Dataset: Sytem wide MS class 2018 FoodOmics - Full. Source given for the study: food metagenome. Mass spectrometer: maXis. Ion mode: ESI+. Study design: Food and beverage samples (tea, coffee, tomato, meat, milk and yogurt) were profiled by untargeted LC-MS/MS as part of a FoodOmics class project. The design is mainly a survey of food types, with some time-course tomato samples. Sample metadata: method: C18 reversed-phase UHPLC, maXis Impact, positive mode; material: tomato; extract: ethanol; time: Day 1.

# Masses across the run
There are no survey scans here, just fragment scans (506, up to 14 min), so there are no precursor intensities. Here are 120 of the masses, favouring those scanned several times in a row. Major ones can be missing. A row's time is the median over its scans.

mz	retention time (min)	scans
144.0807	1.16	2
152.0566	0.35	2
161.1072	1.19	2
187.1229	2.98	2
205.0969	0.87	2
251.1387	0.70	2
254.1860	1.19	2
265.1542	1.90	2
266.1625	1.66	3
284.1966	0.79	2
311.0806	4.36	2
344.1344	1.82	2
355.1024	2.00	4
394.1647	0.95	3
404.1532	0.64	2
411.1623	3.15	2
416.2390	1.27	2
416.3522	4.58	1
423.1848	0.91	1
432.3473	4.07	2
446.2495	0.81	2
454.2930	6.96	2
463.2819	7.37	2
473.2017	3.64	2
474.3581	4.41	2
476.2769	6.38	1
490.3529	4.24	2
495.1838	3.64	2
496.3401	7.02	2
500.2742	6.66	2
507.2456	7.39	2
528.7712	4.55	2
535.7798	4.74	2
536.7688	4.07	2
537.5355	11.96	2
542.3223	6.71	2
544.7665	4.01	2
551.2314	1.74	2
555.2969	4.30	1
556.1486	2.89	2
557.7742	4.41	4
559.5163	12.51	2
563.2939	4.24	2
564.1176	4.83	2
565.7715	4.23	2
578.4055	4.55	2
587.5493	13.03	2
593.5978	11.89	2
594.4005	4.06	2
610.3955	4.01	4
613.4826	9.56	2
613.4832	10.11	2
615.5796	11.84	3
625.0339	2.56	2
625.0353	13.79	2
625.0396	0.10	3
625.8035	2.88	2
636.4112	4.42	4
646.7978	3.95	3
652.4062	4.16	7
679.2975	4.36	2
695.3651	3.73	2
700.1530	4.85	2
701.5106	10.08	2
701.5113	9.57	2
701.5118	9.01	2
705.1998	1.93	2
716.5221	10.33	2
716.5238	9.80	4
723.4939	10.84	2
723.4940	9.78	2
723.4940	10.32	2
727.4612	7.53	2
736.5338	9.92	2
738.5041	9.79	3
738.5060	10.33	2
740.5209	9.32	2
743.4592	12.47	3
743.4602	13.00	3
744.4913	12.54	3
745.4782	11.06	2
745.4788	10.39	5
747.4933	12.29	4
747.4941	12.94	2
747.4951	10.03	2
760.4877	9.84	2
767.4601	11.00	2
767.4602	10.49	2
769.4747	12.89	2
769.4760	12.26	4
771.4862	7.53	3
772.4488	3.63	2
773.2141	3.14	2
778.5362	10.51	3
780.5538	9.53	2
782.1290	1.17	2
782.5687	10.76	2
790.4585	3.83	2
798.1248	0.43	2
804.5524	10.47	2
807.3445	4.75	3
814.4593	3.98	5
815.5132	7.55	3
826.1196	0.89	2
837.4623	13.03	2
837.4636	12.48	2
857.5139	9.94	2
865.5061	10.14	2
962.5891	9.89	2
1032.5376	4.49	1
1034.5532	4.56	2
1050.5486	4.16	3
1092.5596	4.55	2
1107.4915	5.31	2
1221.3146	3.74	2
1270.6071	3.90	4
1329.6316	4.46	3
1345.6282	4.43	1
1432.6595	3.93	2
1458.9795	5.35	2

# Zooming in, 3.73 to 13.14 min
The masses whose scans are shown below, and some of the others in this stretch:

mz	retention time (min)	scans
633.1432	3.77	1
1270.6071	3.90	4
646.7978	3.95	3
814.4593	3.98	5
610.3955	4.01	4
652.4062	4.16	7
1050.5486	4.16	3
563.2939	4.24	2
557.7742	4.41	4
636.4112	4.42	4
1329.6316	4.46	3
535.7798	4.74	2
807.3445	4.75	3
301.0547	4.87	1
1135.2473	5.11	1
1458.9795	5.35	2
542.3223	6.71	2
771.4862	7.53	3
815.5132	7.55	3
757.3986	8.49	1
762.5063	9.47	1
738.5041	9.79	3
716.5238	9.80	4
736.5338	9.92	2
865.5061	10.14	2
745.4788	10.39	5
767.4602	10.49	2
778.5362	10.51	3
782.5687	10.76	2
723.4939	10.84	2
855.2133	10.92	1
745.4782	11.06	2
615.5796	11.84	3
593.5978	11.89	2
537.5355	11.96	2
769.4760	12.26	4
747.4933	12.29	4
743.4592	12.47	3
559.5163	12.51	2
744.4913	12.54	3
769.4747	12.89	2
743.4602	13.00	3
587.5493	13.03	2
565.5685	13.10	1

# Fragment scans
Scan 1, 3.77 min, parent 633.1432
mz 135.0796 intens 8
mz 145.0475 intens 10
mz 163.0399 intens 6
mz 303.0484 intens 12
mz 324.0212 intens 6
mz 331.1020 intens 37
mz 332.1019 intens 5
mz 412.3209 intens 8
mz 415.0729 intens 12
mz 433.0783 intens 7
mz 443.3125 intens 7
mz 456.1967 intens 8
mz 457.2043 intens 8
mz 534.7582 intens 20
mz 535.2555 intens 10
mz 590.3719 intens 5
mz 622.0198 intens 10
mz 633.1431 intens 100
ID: Ion C27H30NaO16+, likely [M+Na]+ of C27H30O16; structure open.

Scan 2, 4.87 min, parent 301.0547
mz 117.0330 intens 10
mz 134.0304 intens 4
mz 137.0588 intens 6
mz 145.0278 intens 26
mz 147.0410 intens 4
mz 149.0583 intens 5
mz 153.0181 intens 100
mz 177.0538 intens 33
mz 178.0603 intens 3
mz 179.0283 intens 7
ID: Ranked ion formulas (unconfirmed): C11H10N4NaO5+ 0.08.

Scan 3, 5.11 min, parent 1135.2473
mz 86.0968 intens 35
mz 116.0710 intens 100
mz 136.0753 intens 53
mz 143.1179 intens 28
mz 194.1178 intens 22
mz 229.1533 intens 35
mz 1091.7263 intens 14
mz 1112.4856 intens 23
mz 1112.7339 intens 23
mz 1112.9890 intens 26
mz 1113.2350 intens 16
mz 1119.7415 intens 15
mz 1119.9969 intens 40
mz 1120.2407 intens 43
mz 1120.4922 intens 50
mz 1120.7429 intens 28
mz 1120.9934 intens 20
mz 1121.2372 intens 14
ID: Low-mass fragments fit 116.0710 C5H10NO2+, 86.0968 C5H12N+. Often a marker: 86.0968 (leucine or isoleucine immonium); isomers are possible.

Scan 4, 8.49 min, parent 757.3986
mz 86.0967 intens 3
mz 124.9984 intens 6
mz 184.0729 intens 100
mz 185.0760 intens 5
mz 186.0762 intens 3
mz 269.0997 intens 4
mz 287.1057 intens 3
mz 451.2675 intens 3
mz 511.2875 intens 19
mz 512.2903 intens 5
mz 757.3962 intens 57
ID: Unknown.

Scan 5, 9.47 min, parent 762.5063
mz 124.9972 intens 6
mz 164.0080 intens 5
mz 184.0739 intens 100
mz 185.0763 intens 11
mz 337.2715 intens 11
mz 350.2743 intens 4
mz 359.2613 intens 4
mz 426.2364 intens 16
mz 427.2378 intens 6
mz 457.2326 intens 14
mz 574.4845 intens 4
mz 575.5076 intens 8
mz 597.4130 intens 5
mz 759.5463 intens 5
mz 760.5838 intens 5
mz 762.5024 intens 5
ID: Tentative composition C41H74NNaO8P+. Another ion of the same compound would help confirm this.
Peak formulas, by exact mass: 762.5024 = precursor; 426.2364 = C20H38NNaO5P+; 164.0080 = C2H8NNaO4P+

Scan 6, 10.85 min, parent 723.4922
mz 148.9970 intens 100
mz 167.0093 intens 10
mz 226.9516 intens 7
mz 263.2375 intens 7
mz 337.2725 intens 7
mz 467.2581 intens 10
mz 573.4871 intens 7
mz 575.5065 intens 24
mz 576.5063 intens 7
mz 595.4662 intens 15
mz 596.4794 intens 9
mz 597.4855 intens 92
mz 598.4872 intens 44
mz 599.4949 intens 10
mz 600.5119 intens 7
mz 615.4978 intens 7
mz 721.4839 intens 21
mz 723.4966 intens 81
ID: [M+Na]+ of C39H73O8P; a weak lead is CCCCCC=CCC=CCCCCCCCC(=O)OCC(COP(=O)(O)OCC)OC(=O)CCCCCCCCCCCCCCC or something close to it. Class: Glycerophospholipids.
Peak formulas, by exact mass: 723.4966 = precursor; 575.5065 = C37H67O4+ (C2H6NaO4P lost); 263.2375 = C18H31O+; 148.9970 = C2H7NaO4P+

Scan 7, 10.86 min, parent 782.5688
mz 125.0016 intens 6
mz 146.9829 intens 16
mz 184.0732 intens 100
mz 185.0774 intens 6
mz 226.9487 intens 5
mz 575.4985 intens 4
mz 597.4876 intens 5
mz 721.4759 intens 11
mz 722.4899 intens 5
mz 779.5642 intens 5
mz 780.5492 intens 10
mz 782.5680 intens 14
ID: Tentative composition C44H81NO8P+. Class: Glycerophospholipids.
Peak formulas, by exact mass: 782.5680 = precursor; 184.0732 = C5H15NO4P+

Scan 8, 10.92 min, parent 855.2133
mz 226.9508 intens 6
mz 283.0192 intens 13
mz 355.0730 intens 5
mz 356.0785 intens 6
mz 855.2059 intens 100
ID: Reads as siloxane background ion. A better scan would help confirm this.

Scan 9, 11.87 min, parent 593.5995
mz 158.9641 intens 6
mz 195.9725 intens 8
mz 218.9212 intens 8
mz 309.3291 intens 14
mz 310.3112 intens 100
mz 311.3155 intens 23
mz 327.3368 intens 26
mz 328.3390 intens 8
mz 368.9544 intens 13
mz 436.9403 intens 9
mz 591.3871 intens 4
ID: [M+H]+ of C38H76N2O2; a weak lead is CCCCCCCCCCCCCCCCCC(=O)NCCNC(=O)CCCCCCCCCCCCCCCCC or something close to it. A better scan would help confirm this.
Peak formulas, by exact mass: 327.3368 = C20H43N2O+; 310.3112 = C20H40NO+

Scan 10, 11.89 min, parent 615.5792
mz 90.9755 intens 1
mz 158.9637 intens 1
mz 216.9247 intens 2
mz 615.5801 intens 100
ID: Comes out with scan 9, and the two masses fit one molecule, C38H76N2O2, as [M+H]+ there and [M+Na]+ here. Without that clue: Reads as inorganic or metal-containing ion. A better scan would help confirm this.

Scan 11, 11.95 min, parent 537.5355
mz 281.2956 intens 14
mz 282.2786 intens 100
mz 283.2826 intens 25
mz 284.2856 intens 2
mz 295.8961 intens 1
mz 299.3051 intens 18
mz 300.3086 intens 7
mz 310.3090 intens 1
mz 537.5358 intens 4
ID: [M+H]+ of C34H68N2O2; a weak lead is N-[2-(hexadecanoylamino)ethyl]hexadecanamide, CCCCCCCCCCCCCCCC(=O)NCCNC(=O)CCCCCCCCCCCCCCC or something close to it. Class: Fatty Acyls.
Peak formulas, by exact mass: 537.5358 = precursor; 299.3051 = C18H39N2O+; 282.2786 = C18H36NO+; 281.2956 = C18H37N2+

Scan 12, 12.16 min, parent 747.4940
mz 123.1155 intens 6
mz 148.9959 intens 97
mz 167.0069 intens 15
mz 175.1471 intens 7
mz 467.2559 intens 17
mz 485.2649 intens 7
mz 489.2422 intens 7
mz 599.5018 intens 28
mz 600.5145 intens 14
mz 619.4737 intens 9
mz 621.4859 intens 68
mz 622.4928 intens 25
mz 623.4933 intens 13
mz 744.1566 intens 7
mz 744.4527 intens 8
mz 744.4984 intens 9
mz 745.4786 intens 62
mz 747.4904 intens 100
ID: Composition C41H73NaO8P+; not identified further.

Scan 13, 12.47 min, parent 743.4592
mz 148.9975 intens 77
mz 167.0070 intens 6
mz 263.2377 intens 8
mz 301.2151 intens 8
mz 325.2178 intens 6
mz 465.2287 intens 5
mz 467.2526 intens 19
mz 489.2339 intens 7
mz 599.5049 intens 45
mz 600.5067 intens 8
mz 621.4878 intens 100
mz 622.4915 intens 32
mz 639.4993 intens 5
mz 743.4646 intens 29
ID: Ranked ion formulas (unconfirmed): C41H69NaO8P+ 0.14.

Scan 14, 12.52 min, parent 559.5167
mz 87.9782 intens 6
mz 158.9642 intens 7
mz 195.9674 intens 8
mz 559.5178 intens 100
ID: Reads as inorganic or metal-containing ion. A better scan would help confirm this.

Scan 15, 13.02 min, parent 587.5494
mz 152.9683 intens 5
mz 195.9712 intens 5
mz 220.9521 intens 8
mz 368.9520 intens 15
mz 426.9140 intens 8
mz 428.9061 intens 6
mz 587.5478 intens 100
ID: Composition C36H72N2NaO2+; not identified further. Another ion of the same compound would help confirm this.

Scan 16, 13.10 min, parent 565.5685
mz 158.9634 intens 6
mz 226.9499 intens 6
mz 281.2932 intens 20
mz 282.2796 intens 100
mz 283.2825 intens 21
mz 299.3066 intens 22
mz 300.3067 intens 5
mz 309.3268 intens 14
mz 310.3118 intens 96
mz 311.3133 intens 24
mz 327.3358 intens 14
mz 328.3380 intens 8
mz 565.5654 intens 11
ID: Likely N-[2-(hexadecanoylamino)ethyl]octadecanamide, CCCCCCCCCCCCCCCCCC(=O)NCCNC(=O)CCCCCCCCCCCCCCC or a close isomer (C36H72N2O2, [M+H]+). Class: Fatty Acyls.
Peak formulas, by exact mass: 565.5654 = precursor; 327.3358 = C20H43N2O+; 310.3118 = C20H40NO+; 309.3268 = C20H41N2+; 299.3066 = C18H39N2O+; 282.2796 = C18H36NO+; 281.2932 = C18H37N2+

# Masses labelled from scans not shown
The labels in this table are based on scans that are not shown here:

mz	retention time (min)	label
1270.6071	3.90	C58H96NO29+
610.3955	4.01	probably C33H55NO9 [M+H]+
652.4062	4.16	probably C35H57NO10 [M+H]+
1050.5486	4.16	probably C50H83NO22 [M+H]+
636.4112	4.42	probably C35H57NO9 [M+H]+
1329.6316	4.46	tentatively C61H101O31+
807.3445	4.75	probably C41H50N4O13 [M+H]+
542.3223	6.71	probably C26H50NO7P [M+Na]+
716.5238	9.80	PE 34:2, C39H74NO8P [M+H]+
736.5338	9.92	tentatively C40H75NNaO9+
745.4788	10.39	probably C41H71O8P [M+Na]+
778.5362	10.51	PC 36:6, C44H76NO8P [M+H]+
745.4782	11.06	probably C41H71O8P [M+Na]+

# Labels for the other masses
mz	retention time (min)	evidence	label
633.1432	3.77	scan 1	probably C27H30O16 [M+Na]+
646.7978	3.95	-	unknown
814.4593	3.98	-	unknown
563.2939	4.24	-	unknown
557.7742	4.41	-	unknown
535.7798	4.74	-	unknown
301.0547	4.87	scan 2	unknown
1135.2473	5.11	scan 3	unknown
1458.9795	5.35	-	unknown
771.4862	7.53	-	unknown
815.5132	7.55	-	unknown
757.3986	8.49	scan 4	unknown
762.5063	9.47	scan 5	tentatively C41H74NNaO8P+
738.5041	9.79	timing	probably [M+Na]+ of the molecule that gives 716.5238 (PE 34:2)
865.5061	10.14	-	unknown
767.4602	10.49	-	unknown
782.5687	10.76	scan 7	tentatively C44H81NO8P+
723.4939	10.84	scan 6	tentatively CCCCCC=CCC=CCCCCCCCC(=O)OCC(COP(=O)(O)OCC)OC(=O)CCCCCCCCCCCCCCC or an isomer, C39H73O8P [M+Na]+
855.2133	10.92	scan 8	probably a siloxane background ion
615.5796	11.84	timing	probably [M+Na]+ of the molecule that gives 593.5978 (C38H76N2O2), usually a lab contaminant
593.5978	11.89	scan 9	tentatively CCCCCCCCCCCCCCCCCC(=O)NCCNC(=O)CCCCCCCCCCCCCCCCC or an isomer, C38H76N2O2 [M+H]+, usually a lab contaminant
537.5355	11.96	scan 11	tentatively N-[2-(hexadecanoylamino)ethyl]hexadecanamide or an isomer, C34H68N2O2 [M+H]+, usually a lab contaminant
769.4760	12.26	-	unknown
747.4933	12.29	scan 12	probably C41H73NaO8P+
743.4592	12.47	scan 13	unknown
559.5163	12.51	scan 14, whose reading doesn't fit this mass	unknown
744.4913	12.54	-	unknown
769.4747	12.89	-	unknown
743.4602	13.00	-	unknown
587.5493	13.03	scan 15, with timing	probably [M+Na]+ of the molecule that gives 565.5685 (likely N-[2-(hexadecanoylamino)ethyl]octadecanamide or an isomer), usually a lab contaminant
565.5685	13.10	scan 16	likely N-[2-(hexadecanoylamino)ethyl]octadecanamide or an isomer, C36H72N2O2 [M+H]+, usually a lab contaminant

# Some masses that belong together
- At 9.80 min, 2 masses probably come from one molecule, PE 34:2 (C39H74NO8P): 716.5238 [M+H]+ and 738.5041 [M+Na]+.
- At 11.89 min, 2 masses probably come from one molecule, tentatively CCCCCCCCCCCCCCCCCC(=O)NCCNC(=O)CCCCCCCCCCCCCCCCC or an isomer (C38H76N2O2), usually a lab contaminant: 593.5978 [M+H]+ and 615.5796 [M+Na]+.
- At 13.10 min, 2 masses probably come from one molecule, likely N-[2-(hexadecanoylamino)ethyl]octadecanamide or an isomer (C36H72N2O2), usually a lab contaminant: 565.5685 [M+H]+ and 587.5493 [M+Na]+.